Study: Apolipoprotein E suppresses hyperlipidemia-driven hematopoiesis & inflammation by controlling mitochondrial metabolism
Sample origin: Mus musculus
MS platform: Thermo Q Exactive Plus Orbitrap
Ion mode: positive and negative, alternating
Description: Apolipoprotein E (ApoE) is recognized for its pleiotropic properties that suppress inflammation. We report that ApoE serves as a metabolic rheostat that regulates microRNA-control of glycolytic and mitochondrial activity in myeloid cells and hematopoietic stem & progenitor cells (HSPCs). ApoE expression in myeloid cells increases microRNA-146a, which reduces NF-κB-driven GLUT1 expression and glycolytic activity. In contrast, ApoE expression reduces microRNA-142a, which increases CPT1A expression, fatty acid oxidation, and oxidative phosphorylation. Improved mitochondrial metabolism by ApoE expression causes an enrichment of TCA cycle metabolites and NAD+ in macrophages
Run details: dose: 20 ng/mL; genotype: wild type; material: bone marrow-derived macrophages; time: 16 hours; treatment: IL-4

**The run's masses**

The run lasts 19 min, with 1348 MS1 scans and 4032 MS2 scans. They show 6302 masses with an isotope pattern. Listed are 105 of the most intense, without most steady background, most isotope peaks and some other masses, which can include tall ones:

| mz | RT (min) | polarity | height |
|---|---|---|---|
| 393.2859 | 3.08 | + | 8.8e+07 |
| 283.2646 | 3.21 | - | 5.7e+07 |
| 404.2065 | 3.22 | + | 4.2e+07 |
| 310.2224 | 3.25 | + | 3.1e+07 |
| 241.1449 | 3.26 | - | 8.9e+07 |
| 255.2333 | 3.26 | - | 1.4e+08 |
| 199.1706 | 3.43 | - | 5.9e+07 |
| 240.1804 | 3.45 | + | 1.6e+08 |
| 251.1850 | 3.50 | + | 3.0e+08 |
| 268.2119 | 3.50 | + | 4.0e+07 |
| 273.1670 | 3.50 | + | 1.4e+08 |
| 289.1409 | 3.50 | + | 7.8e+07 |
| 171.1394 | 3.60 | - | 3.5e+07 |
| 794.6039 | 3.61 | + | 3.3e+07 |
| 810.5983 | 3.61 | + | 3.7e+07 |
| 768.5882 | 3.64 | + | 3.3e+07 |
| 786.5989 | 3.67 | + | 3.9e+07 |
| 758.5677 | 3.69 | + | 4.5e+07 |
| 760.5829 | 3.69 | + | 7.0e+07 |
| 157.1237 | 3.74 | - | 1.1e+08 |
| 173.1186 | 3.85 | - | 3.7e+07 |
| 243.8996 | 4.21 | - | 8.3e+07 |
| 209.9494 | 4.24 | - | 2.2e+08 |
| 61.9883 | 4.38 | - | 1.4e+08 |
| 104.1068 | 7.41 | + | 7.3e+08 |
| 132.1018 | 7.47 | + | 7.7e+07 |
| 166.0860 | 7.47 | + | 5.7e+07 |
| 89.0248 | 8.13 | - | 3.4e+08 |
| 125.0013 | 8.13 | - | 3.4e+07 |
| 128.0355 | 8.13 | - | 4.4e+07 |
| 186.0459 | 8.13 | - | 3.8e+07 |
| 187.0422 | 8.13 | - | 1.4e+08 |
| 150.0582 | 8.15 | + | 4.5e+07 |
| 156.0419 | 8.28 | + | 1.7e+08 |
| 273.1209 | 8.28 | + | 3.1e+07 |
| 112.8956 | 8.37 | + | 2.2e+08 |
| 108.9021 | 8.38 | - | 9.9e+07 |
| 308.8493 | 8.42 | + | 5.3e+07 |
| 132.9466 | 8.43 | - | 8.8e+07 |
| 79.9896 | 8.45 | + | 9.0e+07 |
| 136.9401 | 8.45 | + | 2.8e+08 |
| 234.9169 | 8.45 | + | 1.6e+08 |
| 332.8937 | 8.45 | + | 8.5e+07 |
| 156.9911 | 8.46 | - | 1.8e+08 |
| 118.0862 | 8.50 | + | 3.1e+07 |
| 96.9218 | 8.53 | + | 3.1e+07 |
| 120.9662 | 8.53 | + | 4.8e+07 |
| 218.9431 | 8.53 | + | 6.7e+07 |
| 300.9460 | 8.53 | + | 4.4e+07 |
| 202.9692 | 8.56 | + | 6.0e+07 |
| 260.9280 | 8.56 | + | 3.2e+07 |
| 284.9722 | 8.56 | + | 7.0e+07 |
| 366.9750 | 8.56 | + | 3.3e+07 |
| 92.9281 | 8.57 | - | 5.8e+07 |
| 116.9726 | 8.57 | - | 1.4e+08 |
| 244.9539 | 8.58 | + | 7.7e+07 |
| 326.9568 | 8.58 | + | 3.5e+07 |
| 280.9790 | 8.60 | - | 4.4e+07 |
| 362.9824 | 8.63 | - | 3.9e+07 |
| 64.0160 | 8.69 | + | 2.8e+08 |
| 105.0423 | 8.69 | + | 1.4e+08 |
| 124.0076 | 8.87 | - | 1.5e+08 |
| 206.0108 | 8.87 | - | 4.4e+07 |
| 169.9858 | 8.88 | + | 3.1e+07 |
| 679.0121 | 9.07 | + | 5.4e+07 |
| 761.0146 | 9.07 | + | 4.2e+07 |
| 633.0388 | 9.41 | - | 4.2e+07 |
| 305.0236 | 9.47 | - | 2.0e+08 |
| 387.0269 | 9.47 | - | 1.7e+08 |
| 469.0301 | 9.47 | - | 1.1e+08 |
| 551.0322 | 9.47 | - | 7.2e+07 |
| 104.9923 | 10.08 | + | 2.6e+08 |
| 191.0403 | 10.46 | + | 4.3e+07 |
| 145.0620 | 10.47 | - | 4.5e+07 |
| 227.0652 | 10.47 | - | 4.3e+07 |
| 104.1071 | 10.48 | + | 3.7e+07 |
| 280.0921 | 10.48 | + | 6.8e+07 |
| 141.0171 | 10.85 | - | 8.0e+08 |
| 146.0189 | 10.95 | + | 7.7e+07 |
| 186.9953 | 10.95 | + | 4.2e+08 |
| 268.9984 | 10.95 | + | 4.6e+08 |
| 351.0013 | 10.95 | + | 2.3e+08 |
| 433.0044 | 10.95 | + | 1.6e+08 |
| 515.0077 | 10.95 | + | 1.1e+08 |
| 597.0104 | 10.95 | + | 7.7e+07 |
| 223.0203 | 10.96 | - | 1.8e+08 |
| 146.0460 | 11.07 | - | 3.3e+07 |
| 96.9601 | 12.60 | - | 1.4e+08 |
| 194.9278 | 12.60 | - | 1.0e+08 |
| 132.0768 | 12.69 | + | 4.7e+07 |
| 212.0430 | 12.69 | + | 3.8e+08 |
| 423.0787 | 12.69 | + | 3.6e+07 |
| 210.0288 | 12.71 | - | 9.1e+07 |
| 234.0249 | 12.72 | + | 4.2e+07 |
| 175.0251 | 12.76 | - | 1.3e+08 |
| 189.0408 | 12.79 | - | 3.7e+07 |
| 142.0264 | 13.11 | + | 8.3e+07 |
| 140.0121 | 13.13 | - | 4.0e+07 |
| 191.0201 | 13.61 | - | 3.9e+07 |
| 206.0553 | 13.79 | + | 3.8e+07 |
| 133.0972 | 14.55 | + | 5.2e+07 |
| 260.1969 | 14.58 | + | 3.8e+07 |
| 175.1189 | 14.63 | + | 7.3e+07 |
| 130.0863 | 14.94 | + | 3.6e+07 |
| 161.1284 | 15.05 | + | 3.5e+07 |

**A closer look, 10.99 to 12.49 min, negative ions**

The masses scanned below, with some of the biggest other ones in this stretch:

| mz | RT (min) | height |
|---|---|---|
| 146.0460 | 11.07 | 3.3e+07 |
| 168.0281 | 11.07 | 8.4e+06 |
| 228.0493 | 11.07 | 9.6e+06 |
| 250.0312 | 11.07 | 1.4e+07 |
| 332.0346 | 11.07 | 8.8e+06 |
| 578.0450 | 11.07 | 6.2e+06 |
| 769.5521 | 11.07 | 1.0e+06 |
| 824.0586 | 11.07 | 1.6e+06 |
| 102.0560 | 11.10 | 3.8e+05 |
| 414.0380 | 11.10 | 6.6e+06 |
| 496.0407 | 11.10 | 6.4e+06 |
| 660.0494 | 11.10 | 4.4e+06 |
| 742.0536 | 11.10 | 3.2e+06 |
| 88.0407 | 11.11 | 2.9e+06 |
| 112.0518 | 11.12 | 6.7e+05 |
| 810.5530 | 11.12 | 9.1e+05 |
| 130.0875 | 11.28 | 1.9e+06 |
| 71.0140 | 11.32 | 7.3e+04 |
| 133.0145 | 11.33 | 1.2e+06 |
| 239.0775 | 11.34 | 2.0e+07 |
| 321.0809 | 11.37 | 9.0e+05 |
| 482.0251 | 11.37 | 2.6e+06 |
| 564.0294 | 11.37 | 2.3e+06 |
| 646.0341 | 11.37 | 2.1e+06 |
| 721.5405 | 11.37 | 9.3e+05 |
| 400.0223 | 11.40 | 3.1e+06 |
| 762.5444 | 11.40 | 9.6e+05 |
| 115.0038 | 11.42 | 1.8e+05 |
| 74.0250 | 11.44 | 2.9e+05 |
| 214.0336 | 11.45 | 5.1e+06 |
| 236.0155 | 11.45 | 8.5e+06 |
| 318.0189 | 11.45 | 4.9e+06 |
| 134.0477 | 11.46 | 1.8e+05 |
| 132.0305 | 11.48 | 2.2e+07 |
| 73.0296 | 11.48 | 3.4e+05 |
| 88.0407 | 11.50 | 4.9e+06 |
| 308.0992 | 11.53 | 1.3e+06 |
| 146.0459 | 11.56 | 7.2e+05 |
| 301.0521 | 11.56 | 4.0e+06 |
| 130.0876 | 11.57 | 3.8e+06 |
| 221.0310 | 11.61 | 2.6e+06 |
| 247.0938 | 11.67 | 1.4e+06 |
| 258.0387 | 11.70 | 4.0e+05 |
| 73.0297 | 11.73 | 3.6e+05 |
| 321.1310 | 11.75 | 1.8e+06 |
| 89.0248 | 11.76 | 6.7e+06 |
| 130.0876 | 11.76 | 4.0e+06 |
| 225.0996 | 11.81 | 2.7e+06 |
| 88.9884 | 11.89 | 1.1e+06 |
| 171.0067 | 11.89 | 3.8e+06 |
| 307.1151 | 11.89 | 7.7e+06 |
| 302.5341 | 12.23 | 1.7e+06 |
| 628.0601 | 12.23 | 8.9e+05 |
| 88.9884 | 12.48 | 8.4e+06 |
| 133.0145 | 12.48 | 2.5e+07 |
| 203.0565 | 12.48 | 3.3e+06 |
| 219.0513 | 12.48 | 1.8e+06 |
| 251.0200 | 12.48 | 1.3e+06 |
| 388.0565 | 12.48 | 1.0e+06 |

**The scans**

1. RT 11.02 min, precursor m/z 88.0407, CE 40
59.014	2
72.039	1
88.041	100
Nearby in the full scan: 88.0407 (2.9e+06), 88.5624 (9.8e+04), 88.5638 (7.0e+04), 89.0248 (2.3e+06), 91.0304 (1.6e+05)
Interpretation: Ion C3H6NO2-, likely [M-H]- of C3H7NO2; structure open. A better scan would help confirm this. (p = 0.73).
Structure candidates for C3H7NO2 [M-H]-, most likely first: Lactamide, CC(O)C(N)=O (0.32) | Methylglycinate, COC(=O)CN (0.03) | something else (0.65)
Assigned peaks: 59.014 C2H3O2- (CH3N lost) | 88.041 C3H6NO2- precursor

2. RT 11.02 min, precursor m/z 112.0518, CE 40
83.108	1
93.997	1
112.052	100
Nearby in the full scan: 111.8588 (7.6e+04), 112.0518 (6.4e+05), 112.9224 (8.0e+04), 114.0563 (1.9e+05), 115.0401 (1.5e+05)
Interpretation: Ion formula C4H6N3O-; adduct and structure open. A better scan would help confirm this.

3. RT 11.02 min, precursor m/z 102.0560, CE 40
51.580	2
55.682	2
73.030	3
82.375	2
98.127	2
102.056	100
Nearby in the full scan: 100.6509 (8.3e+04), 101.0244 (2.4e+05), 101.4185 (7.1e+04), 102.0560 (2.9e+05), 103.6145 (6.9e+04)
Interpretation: Ion formula C4H8NO2-; adduct and structure open. A better scan would help confirm this.

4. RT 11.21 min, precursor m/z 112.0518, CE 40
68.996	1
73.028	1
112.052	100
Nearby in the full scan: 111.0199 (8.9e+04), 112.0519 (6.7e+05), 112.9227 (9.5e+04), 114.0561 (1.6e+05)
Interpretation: Ion formula C4H6N3O-; adduct and structure open. A better scan would help confirm this.

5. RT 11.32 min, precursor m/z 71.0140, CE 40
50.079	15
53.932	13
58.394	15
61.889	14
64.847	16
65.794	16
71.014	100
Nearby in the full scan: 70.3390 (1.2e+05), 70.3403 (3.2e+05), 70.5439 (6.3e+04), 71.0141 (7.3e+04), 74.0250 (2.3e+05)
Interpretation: Ion formula C3H3O2-; adduct and structure open.

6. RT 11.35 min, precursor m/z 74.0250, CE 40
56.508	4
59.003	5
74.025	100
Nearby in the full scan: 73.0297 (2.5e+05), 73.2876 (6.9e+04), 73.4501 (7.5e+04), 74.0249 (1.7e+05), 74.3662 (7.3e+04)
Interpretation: Ion formula C2H4NO2-; adduct and structure open. May be an in-source fragment.

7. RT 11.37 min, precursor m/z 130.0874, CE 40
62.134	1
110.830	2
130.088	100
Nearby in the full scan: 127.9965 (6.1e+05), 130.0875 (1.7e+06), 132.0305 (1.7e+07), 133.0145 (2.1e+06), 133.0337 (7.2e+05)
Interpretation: Ion formula C6H12NO2-; adduct and structure open. A better scan would help confirm this.

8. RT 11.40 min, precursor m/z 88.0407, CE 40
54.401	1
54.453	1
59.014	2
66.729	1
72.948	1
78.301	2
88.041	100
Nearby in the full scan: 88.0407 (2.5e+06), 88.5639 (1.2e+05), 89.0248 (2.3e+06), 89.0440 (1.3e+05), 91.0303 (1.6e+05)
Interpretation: Ion formula C3H6NO2-; adduct and structure open. A better scan would help confirm this.

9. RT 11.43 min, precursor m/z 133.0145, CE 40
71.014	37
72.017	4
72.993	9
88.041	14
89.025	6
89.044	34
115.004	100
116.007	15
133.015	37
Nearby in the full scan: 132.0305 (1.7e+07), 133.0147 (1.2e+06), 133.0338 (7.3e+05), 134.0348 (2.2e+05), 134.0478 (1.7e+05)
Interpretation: Likely Malic acid, O=C(O)CC(O)C(=O)O (C4H6O5, [M-H]-). (p = 0.82).
Structure candidates for C4H6O5 [M-H]-, most likely first: Malic acid, O=C(O)CC(O)C(=O)O (0.82) | 2,3-dihydroxy-4-oxobutanoic acid, O=CC(O)C(O)C(=O)O (0.03) | something else (0.15)
Assigned peaks: 71.014 C3H3O2- (CH2O3 lost) | 72.993 C2HO3- (C2H4O2 lost) | 89.025 C3H5O3- (CO2 lost) | 115.004 C4H3O4- (H2O lost) | 133.015 C4H5O5- precursor

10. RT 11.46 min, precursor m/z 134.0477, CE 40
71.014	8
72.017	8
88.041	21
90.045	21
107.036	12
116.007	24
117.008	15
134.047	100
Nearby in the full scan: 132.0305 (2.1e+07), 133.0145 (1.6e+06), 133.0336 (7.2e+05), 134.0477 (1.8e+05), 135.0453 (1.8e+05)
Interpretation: Ion formula C5H4N5-; adduct and structure open. A better scan would help confirm this.

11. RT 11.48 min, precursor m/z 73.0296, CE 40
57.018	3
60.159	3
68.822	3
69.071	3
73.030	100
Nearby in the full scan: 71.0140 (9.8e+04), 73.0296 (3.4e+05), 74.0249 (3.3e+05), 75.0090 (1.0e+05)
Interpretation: Ion formula C3H5O2-; adduct and structure open. A better scan would help confirm this.

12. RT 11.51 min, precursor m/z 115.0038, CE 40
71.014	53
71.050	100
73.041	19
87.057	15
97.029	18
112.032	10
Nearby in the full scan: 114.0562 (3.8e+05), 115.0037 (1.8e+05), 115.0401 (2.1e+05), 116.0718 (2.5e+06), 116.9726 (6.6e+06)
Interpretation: Ion C4H3O4-, likely [M-H]- of C4H4O4; structure open. The spectrum may be mixed.

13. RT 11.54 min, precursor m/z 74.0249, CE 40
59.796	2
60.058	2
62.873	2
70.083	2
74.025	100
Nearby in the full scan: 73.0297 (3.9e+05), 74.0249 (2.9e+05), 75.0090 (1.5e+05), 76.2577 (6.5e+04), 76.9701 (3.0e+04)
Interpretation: Ion formula C2H4NO2-; adduct and structure open. May be an in-source fragment.

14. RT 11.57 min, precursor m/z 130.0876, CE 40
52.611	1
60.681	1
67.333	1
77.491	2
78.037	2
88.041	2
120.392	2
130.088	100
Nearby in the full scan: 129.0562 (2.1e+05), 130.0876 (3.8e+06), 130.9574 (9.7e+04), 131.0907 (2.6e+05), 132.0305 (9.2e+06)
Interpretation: Ion formula C6H12NO2-; adduct and structure open. A better scan would help confirm this.

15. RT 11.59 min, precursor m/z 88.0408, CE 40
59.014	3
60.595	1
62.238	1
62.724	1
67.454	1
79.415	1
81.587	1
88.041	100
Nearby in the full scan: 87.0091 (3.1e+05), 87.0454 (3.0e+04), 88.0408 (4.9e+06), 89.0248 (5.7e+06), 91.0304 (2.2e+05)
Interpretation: Ion formula C3H6NO2-; adduct and structure open. A better scan would help confirm this.

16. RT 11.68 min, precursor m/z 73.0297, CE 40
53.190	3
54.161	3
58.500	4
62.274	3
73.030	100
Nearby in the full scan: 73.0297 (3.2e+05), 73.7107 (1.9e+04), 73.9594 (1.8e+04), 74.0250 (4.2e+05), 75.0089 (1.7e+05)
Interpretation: Tentative composition C3H5O2-. A better scan would help confirm this.

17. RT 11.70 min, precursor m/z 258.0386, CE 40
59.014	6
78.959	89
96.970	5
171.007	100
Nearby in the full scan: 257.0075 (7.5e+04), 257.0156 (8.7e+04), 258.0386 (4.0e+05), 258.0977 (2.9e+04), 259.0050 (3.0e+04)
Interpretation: Tentatively glycero-3-phosphoserine, NC(COP(=O)(O)OCC(O)CO)C(=O)O (C6H14NO8P, [M-H]-). (p = 0.64). Likely class: Glycerophospholipids.
Structure candidates for C6H14NO8P [M-H]-, most likely first: glycero-3-phosphoserine, NC(COP(=O)(O)OCC(O)CO)C(=O)O (0.64) | NC(COP(=O)(O)OC(CO)CO)C(=O)O (0.05) | something else (0.31)
Assigned peaks: 59.014 C2H3O2- | 78.959 O3P- | 96.970 H2O4P- | 171.007 C3H8O6P- (C3H5NO2 lost)

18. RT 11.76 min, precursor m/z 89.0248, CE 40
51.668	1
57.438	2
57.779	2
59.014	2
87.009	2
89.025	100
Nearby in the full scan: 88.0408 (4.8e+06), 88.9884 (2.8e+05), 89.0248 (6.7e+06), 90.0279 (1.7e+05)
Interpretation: Ion C3H5O3-, likely [M-H]- of C3H6O3; structure open.

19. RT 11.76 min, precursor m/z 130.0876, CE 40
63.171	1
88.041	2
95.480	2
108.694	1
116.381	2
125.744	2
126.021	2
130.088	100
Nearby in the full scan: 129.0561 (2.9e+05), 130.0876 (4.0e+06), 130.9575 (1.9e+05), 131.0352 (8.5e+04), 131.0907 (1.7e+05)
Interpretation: Ion formula C6H12NO2-; adduct and structure open. A better scan would help confirm this.

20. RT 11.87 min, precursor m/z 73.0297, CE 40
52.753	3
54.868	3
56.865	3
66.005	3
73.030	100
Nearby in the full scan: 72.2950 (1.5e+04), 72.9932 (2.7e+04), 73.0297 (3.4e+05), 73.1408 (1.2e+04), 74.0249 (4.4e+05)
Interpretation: Ion formula C3H5O2-; adduct and structure open. May be an in-source fragment.

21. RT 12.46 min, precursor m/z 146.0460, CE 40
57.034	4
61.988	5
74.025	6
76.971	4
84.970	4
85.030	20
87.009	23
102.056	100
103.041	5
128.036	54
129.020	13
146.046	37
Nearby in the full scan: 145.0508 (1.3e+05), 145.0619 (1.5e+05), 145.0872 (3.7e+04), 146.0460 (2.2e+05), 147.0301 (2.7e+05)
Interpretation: Likely glutamic acid, NC(CCC(=O)O)C(=O)O or a close isomer (C5H9NO4, [M-H]-). (p = 0.75). Likely class: Carboxylic acids and derivatives.
Structure candidates for C5H9NO4 [M-H]-, most likely first: glutamic acid, NC(CCC(=O)O)C(=O)O (0.44) | something else (0.56)
Assigned peaks: 74.025 C2H4NO2- (C3H4O2 lost) | 85.030 C4H5O2- (CH3NO2 lost) | 87.009 C3H3O3- (C2H5NO lost) | 102.056 C4H8NO2- (CO2 lost) | 103.041 C4H7O3- (HNCO lost) | 128.036 C5H6NO3- (H2O lost) | 129.020 C5H5O4- (NH3 lost) | 146.046 C5H8NO4- precursor

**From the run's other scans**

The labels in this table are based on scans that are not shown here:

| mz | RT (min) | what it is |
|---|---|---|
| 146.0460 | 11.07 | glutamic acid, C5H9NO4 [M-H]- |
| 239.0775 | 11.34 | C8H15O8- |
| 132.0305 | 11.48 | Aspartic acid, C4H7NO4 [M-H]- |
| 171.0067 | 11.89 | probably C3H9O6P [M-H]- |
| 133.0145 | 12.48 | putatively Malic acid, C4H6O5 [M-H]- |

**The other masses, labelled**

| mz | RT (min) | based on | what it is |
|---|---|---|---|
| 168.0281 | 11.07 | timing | probably [M+Na-2H]- of the molecule that gives 146.0460 (glutamic acid) |
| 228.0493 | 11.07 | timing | probably [M-H+CH3COONa]- of the molecule that gives 146.0460 (glutamic acid) |
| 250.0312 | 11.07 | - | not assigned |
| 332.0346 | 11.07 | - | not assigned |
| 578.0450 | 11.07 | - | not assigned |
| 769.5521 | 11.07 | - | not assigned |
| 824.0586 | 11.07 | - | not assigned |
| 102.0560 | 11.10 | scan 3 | probably C4H8NO2- |
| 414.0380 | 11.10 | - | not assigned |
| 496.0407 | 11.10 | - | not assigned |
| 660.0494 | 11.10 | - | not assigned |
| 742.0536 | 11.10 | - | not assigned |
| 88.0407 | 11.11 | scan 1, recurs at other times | probably C3H7NO2 [M-H]- (perhaps background, or a peak's tail) |
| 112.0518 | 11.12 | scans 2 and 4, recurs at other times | probably C4H6N3O- (perhaps background, or a peak's tail) |
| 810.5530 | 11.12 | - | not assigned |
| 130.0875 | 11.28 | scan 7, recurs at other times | probably C6H12NO2- (perhaps background, or a peak's tail) |
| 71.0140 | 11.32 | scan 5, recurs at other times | probably C3H3O2- (perhaps background, or a peak's tail) |
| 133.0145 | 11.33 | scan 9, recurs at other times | likely Malic acid, C4H6O5 [M-H]- (perhaps background, or a peak's tail) |
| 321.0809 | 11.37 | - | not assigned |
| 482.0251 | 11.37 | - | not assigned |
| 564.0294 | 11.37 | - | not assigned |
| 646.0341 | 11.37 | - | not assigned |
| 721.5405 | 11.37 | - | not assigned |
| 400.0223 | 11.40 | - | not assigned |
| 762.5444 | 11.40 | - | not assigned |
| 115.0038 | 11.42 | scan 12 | probably C4H4O4 [M-H]- (the spectrum may be mixed) |
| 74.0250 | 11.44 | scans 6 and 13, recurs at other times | probably C2H4NO2- (perhaps background, or a peak's tail) |
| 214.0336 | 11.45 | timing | probably [M-H+CH3COONa]- of the molecule that gives 132.0305 (Aspartic acid) |
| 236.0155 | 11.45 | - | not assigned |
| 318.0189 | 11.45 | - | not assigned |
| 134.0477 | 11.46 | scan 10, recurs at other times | probably C5H4N5- (perhaps background, or a peak's tail) |
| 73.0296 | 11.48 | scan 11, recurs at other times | probably C3H5O2- (perhaps background, or a peak's tail) |
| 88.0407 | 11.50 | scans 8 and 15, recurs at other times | probably C3H6NO2- (perhaps background, or a peak's tail) |
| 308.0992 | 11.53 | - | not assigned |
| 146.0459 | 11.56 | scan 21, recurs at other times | likely glutamic acid or an isomer, C5H9NO4 [M-H]- (perhaps background, or a peak's tail) |
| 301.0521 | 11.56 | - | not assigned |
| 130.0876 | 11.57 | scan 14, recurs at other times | probably C6H12NO2- (perhaps background, or a peak's tail) |
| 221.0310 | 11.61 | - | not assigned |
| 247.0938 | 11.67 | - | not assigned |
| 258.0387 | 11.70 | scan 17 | tentatively glycero-3-phosphoserine, C6H14NO8P [M-H]- |
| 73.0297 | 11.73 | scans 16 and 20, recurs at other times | tentatively C3H5O2- (perhaps background, or a peak's tail) |
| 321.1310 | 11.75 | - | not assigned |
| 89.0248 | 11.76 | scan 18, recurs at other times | probably C3H6O3 [M-H]- (perhaps background, or a peak's tail) |
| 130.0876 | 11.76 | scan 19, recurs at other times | probably C6H12NO2- (perhaps background, or a peak's tail) |
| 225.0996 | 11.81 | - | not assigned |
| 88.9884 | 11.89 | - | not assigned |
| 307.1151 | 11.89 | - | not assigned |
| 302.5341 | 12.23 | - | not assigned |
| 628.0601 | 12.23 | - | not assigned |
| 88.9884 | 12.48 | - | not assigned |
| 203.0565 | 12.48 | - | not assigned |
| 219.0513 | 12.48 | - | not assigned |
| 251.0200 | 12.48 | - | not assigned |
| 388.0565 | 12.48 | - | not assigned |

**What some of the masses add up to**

- At 11.07 min, 3 masses probably come from one molecule, glutamic acid (C5H9NO4): 146.0460 [M-H]-, 168.0281 [M+Na-2H]- and 228.0493 [M-H+CH3COONa]-.
- At 11.48 min, 2 masses probably come from one molecule, Aspartic acid (C4H7NO4): 132.0305 [M-H]- and 214.0336 [M-H+CH3COONa]-.